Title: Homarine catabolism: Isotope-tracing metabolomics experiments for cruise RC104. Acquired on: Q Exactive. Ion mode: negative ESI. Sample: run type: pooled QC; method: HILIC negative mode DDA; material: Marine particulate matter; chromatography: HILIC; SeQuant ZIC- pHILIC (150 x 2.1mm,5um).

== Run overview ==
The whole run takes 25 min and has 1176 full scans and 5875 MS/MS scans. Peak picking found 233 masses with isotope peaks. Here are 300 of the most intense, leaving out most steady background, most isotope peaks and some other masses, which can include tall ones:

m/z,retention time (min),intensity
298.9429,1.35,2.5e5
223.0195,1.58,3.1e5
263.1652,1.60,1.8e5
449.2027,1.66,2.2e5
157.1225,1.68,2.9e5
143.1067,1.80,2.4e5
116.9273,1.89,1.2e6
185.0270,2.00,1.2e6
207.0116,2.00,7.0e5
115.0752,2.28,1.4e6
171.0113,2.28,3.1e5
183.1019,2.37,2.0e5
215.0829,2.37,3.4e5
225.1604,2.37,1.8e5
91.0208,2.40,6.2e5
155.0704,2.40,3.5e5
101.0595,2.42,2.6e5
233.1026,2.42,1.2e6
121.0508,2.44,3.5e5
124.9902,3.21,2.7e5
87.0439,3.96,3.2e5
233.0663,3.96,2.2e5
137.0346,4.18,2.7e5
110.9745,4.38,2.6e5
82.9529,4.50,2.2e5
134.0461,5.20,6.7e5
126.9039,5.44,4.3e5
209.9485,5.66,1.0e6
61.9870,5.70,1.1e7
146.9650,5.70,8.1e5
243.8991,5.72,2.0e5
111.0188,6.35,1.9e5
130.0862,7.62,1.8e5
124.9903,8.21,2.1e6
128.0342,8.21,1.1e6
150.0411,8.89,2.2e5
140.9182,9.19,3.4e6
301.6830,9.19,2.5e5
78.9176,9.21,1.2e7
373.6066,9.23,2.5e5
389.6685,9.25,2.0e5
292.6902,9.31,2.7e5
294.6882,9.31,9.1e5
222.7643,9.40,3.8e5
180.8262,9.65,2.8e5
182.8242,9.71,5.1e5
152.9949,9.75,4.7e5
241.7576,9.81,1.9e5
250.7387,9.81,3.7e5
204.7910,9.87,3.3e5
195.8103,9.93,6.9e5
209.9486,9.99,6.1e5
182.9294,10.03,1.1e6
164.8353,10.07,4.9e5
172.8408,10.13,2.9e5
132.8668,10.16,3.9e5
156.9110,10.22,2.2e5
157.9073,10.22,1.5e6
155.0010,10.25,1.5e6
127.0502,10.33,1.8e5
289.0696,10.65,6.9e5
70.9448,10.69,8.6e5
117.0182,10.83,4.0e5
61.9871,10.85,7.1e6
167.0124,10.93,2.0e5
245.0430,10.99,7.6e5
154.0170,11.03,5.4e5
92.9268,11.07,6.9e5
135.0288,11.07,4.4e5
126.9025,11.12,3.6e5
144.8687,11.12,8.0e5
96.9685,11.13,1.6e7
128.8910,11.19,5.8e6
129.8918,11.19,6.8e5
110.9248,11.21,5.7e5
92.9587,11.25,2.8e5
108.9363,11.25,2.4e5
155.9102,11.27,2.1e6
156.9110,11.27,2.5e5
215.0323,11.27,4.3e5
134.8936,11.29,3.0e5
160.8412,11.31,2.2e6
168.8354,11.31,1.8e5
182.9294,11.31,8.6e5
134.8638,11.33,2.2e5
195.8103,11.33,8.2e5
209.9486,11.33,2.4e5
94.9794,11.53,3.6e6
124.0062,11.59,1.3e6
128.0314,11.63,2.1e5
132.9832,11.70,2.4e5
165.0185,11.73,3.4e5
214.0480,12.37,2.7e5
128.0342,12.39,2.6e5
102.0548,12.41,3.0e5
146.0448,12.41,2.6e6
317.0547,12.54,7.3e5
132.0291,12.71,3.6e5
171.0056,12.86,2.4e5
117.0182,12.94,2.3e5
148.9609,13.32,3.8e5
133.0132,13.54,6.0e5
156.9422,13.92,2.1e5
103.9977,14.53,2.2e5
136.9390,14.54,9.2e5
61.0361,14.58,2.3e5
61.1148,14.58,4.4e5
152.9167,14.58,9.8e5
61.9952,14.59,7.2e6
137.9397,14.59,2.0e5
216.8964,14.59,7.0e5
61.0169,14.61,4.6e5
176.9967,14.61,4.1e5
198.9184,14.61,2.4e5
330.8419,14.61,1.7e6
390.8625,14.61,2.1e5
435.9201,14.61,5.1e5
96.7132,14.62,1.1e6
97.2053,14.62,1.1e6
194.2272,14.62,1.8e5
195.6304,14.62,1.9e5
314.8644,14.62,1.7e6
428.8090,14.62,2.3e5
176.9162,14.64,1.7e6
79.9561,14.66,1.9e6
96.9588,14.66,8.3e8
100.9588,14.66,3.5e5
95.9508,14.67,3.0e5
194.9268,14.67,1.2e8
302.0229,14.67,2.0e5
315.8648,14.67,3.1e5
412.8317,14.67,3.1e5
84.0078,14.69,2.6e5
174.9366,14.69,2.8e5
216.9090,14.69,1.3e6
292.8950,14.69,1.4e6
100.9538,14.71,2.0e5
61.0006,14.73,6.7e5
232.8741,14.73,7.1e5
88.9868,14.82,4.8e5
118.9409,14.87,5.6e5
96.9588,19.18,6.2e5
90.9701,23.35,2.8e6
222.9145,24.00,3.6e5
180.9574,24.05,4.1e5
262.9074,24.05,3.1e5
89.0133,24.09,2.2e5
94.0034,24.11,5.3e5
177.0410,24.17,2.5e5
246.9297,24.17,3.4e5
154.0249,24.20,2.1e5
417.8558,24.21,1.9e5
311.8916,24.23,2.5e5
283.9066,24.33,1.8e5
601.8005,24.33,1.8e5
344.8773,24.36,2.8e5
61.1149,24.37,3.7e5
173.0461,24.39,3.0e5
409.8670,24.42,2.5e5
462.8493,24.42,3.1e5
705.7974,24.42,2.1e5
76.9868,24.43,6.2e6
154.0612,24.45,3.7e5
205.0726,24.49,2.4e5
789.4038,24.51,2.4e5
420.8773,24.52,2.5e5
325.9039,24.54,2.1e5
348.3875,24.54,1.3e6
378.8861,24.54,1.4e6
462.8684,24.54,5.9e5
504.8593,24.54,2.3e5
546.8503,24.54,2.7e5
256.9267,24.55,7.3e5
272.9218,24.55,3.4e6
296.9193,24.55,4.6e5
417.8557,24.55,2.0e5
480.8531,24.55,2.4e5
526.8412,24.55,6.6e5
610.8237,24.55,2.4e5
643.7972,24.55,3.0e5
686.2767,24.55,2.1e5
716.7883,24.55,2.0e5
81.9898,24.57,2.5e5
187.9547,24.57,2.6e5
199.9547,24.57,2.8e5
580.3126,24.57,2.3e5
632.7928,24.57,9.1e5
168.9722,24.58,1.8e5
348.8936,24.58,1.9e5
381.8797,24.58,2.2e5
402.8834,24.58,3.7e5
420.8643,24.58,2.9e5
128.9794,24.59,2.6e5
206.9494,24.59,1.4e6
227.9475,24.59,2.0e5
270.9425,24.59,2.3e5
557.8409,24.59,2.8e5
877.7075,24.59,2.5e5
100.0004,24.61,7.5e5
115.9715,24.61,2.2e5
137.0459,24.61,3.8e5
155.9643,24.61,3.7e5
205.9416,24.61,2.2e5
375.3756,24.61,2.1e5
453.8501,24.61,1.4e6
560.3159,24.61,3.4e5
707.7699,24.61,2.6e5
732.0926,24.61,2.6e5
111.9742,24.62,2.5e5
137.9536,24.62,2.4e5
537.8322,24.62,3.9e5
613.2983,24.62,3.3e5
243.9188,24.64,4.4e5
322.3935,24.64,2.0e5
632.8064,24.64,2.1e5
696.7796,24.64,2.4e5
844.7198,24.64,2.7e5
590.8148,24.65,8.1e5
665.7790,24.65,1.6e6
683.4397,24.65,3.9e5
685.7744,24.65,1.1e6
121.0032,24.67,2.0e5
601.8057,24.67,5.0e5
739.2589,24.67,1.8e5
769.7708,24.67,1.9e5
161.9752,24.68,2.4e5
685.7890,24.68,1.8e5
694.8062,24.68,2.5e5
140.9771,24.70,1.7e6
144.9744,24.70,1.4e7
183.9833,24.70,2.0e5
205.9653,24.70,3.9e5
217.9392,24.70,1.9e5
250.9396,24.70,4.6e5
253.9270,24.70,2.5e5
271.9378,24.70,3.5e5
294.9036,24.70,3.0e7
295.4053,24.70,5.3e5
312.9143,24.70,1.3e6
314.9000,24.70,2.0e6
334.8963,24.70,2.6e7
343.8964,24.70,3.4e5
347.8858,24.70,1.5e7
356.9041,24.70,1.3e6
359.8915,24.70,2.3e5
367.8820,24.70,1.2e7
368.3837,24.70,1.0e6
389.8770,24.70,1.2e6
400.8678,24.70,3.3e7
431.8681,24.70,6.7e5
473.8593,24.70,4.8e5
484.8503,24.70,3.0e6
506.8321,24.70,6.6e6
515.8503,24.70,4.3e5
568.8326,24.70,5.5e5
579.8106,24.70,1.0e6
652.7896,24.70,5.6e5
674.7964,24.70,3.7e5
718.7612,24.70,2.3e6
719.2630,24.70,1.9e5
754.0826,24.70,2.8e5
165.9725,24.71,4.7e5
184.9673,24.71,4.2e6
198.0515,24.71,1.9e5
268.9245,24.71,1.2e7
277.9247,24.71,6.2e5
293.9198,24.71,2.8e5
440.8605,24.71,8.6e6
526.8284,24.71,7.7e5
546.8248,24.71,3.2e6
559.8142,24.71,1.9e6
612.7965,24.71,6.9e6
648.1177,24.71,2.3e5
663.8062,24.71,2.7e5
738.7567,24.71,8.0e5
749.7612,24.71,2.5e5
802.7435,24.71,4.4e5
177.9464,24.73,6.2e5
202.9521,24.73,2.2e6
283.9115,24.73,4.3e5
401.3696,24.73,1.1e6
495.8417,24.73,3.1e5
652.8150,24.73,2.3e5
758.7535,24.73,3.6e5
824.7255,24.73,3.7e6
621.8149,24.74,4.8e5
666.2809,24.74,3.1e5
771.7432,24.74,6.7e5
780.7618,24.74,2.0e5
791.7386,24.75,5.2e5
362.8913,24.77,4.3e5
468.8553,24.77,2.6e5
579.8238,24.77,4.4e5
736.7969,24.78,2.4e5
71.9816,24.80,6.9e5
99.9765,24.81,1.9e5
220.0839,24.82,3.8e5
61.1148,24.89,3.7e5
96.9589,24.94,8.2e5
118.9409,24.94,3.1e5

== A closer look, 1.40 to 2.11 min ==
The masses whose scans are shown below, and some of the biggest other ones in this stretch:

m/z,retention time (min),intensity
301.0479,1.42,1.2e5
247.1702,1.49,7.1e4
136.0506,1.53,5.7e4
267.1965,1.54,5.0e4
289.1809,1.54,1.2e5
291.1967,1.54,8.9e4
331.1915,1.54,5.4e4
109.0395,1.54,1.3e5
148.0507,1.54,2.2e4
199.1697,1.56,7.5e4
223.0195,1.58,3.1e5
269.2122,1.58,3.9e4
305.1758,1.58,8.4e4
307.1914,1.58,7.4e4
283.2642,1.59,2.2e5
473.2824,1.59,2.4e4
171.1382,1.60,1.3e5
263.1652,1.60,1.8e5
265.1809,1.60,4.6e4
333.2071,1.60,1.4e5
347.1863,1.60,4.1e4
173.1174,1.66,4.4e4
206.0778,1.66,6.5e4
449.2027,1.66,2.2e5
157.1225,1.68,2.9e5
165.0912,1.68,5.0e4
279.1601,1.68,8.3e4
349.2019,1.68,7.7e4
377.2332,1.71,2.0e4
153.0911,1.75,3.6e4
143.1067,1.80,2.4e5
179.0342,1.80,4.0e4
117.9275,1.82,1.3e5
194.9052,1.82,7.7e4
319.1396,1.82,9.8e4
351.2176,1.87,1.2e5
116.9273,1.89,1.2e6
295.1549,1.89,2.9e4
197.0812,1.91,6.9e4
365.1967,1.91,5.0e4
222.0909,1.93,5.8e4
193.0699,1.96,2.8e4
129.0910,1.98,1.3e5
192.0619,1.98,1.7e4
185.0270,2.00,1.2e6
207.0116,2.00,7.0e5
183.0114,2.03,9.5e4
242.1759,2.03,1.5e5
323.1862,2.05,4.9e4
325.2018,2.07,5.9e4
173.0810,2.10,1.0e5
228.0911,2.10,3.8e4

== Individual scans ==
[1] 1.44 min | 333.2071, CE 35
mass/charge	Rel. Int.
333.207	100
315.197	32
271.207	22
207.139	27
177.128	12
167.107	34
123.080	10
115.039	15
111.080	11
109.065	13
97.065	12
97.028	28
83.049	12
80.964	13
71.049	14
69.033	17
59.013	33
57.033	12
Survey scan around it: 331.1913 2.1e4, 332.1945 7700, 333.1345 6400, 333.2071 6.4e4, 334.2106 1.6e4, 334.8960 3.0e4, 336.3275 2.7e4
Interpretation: Ion C20H29O4-, likely [M-H]- of C20H30O4; structure open.

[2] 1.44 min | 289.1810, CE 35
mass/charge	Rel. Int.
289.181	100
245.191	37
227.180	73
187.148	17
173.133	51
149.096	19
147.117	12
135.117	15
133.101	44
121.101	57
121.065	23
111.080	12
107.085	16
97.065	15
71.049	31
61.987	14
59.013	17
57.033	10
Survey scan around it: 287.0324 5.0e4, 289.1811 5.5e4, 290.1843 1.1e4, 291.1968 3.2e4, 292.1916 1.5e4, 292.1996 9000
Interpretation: Best ion formula, uncertain: C18H25O3-. This scan alone may not settle the call.

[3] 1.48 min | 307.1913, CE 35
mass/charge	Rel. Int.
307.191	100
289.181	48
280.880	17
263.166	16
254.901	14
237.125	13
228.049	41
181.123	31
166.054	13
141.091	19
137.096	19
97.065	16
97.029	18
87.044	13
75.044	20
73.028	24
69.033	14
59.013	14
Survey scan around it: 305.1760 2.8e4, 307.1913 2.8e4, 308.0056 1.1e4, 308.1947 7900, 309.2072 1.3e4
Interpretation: Best ion formula, uncertain: C18H27O4-.

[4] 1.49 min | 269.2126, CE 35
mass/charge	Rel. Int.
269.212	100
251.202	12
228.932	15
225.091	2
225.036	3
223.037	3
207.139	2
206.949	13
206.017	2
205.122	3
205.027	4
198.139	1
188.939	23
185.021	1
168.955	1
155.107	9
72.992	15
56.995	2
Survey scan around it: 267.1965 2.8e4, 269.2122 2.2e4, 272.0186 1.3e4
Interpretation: Ion formula C16H29O3-; adduct and structure open.

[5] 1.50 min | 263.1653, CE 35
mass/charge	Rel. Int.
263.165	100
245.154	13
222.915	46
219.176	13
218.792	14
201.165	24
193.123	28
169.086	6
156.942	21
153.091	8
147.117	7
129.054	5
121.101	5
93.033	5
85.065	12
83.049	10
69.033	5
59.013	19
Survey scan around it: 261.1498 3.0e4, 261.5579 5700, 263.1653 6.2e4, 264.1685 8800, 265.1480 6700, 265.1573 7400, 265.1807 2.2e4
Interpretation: Ion C16H23O3-, likely [M-H]- of C16H24O3; structure open.

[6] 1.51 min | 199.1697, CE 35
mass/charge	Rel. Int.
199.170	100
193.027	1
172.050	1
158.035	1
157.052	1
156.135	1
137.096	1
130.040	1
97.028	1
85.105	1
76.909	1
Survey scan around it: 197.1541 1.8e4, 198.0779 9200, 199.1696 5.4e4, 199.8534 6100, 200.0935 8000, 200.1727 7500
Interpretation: Best ion formula, uncertain: C12H23O2-. This scan alone may not settle the call.

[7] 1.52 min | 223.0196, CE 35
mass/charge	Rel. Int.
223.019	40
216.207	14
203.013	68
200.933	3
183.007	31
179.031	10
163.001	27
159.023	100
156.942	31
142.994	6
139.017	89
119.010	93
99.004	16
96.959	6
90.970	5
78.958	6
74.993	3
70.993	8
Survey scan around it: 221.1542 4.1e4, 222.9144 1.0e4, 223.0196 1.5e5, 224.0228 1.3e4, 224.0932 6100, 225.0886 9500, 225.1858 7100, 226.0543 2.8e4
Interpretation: Best ion formula, uncertain: C6H5F6O2-.

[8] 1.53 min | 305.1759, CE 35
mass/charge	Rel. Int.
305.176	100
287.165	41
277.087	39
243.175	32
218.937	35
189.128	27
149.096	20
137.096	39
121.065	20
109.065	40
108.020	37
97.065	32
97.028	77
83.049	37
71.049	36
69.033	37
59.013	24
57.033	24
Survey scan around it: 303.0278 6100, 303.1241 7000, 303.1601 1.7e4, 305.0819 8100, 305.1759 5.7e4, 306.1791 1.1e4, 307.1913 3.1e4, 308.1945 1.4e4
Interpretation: Best ion formula, uncertain: C18H25O4-. This scan alone may not settle the call.

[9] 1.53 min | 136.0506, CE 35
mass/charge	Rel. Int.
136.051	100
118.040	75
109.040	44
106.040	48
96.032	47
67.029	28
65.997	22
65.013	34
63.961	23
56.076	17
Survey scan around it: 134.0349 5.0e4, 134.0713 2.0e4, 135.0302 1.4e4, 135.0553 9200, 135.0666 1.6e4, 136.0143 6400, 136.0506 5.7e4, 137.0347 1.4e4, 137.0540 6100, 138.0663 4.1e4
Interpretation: Neutral losses: H2O to 118.040, HCN to 109.040, CH2O to 106.040. No formula scored well. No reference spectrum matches.

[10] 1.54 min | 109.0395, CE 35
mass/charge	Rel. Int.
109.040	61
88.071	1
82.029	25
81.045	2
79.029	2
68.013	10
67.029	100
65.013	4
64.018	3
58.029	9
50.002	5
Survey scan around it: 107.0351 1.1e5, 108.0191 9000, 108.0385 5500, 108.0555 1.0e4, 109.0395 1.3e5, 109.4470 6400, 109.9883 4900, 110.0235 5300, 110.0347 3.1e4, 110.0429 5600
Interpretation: Neutral losses: HCN to 82.029, C2H2O to 67.029. No formula scored well. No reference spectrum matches.

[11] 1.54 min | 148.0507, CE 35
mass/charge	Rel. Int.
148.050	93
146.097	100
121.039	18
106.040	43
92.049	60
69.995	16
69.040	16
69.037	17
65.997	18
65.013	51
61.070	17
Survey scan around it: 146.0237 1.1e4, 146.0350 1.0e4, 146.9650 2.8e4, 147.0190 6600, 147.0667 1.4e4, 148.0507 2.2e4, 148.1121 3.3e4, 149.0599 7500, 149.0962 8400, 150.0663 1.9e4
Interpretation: Neutral losses: C2H2O to 106.040. No formula scored well. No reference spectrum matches. The spectrum may be mixed.

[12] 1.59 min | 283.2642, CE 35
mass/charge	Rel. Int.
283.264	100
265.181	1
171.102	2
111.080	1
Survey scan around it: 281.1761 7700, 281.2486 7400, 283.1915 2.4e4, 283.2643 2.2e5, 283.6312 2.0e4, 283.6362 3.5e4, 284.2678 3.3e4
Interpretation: Ion formula C18H35O2-; adduct and structure open.

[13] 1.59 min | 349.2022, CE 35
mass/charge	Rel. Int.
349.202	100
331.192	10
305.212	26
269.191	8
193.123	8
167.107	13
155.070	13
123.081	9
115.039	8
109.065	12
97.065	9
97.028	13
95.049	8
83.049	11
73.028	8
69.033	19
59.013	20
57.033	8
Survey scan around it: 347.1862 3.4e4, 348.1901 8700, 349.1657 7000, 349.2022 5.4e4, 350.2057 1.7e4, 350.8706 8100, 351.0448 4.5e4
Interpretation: Ion C20H29O5-, likely [M-H]- of C20H30O5; structure open.

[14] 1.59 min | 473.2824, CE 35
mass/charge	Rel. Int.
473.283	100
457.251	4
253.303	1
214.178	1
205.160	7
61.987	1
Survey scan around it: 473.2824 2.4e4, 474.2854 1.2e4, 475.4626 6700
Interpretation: Best ion formula, uncertain: C28H42O4P-. This scan alone may not settle the call.
Peaks:
- 473.283 C28H42O4P- (precursor)
- 457.251 C27H38O4P- loss of CH4
- 205.160 C14H21O-

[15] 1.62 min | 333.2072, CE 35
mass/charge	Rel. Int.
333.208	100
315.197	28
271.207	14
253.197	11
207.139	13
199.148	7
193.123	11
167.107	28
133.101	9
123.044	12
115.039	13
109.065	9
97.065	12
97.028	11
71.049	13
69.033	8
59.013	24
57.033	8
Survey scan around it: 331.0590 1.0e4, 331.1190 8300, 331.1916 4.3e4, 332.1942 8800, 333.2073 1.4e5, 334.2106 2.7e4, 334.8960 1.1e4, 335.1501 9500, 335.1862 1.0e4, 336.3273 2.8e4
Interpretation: Ion formula C20H29O4-; adduct and structure open.

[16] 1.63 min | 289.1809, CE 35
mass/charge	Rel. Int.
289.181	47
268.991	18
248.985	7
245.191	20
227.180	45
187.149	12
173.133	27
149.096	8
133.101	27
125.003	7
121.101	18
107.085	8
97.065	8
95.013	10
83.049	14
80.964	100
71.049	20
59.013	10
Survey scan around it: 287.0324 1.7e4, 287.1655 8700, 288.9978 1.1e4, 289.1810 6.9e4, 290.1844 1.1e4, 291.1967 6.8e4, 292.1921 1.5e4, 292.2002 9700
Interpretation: Comes out with scan 3, which has this ion among its fragments, so it may be a piece formed before the scan. Going by this scan only: Ion C18H25O3-, likely [M-H]- of C18H26O3; structure open.

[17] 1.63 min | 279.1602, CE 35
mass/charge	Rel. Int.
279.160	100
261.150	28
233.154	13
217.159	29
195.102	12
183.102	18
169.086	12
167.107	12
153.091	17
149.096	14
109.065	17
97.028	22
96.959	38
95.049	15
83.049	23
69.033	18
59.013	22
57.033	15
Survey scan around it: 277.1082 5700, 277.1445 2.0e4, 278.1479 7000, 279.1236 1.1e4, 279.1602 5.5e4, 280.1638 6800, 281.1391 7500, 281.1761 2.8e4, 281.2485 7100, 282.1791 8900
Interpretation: Ion formula C16H23O4-; adduct and structure open.

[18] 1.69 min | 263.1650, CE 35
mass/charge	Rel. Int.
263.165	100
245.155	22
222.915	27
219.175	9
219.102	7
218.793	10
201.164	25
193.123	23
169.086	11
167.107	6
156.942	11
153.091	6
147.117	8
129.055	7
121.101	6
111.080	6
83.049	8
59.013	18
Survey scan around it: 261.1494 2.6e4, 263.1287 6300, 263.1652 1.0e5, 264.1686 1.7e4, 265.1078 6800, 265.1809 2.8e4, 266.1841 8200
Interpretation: Ion formula C16H23O3-; adduct and structure open. This scan alone may not settle the call.

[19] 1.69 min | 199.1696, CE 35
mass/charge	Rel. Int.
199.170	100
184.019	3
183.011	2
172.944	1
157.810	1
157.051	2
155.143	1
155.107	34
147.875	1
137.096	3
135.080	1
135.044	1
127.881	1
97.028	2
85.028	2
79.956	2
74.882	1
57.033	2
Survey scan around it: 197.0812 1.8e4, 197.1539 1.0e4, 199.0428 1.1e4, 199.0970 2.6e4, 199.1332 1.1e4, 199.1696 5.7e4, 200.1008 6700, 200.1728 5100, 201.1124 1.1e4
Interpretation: Best ion formula, uncertain: C12H23O2-. This scan alone may not settle the call.

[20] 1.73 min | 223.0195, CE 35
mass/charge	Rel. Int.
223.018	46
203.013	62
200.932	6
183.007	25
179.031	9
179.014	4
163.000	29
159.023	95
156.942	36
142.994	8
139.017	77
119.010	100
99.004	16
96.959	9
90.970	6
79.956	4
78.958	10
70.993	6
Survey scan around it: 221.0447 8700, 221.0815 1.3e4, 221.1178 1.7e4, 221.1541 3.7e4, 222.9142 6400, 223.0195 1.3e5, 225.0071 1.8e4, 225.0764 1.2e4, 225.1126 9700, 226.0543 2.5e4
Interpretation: Best ion formula, uncertain: C6H5F6O2-.

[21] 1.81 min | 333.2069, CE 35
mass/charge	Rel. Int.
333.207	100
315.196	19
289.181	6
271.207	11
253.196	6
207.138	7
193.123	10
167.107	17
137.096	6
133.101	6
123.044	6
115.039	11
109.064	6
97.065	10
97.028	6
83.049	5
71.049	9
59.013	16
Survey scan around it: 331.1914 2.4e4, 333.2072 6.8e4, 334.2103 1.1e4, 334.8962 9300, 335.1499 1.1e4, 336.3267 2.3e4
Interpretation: Tentatively the lipid FA 20:5;O2 (C20H30O4, [M-H]-).

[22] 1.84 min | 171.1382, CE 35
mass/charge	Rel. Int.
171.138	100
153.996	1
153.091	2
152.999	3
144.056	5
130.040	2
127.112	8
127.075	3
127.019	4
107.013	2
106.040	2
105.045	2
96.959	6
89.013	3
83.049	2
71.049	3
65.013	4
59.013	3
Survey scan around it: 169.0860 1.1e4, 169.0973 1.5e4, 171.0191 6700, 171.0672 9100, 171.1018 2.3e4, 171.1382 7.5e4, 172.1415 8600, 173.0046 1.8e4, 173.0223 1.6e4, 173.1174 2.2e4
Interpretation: Best ion formula, uncertain: C10H19O2-. This spectrum alone may not be enough to confirm it.

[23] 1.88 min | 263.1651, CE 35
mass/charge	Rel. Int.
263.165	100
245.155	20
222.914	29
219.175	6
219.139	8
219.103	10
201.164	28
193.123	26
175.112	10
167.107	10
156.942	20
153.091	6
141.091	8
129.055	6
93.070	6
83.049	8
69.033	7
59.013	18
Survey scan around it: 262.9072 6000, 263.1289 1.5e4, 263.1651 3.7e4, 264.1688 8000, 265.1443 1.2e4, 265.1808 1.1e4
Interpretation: Ion formula C16H23O3-; adduct and structure open. This scan alone may not settle the call.

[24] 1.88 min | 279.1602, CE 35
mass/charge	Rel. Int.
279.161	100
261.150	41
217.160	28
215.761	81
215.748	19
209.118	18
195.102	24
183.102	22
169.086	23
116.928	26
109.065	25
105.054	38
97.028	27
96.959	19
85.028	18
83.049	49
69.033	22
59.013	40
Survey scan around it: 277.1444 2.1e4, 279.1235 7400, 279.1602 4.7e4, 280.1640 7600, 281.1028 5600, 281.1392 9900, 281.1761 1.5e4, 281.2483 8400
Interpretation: Ion formula C16H23O4-; adduct and structure open.

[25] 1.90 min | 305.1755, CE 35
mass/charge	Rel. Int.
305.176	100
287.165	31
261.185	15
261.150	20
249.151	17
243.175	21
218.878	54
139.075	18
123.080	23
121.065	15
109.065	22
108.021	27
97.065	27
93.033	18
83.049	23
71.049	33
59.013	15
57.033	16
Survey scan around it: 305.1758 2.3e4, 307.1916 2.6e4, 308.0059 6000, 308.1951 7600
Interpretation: Ion C18H25O4-, likely [M-H]- of C18H26O4; structure open.

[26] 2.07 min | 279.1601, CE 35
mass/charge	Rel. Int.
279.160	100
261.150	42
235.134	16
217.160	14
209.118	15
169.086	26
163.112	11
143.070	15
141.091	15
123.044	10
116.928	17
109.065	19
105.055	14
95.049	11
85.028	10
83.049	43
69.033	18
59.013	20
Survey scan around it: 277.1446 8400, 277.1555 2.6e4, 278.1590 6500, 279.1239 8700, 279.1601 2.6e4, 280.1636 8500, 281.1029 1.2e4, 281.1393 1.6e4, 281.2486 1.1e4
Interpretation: Ion formula C16H23O4-; adduct and structure open.

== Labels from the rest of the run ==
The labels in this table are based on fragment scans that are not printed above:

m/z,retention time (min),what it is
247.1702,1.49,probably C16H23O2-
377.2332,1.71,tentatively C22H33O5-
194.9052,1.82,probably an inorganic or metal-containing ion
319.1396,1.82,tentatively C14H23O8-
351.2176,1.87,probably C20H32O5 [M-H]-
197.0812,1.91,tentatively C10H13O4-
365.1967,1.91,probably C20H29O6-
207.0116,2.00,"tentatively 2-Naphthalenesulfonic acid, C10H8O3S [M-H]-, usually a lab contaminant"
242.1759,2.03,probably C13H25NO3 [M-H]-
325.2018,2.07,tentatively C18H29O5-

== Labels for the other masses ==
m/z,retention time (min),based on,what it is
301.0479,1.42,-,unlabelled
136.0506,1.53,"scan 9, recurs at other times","unlabelled (perhaps background, or a peak's tail)"
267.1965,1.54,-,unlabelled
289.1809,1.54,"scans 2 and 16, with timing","C18H25O3-, probably an in-source fragment of the molecule that gives 307.1914 (tentatively C18H27O4-)"
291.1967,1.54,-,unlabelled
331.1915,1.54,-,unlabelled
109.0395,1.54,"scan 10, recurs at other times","unlabelled (perhaps background, or a peak's tail)"
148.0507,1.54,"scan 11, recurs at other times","unlabelled (perhaps background, or a peak's tail)"
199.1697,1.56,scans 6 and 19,tentatively C12H23O2-
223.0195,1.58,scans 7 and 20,tentatively C6H5F6O2-
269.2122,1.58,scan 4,probably C16H29O3-
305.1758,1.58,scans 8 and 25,probably C18H26O4 [M-H]-
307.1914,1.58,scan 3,tentatively C18H27O4-
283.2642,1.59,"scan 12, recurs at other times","probably C18H35O2- (perhaps background, or a peak's tail)"
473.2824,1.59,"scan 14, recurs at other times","tentatively C28H42O4P- (perhaps background, or a peak's tail)"
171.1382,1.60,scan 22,tentatively C10H19O2-
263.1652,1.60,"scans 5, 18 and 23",probably C16H24O3 [M-H]-
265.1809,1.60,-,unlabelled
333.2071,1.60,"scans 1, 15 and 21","tentatively FA 20:5;O2, C20H30O4 [M-H]-"
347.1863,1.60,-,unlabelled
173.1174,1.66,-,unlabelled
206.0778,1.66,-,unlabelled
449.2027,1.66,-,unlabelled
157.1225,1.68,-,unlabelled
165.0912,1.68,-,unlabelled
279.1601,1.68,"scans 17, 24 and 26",probably C16H23O4-
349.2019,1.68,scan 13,probably C20H30O5 [M-H]-
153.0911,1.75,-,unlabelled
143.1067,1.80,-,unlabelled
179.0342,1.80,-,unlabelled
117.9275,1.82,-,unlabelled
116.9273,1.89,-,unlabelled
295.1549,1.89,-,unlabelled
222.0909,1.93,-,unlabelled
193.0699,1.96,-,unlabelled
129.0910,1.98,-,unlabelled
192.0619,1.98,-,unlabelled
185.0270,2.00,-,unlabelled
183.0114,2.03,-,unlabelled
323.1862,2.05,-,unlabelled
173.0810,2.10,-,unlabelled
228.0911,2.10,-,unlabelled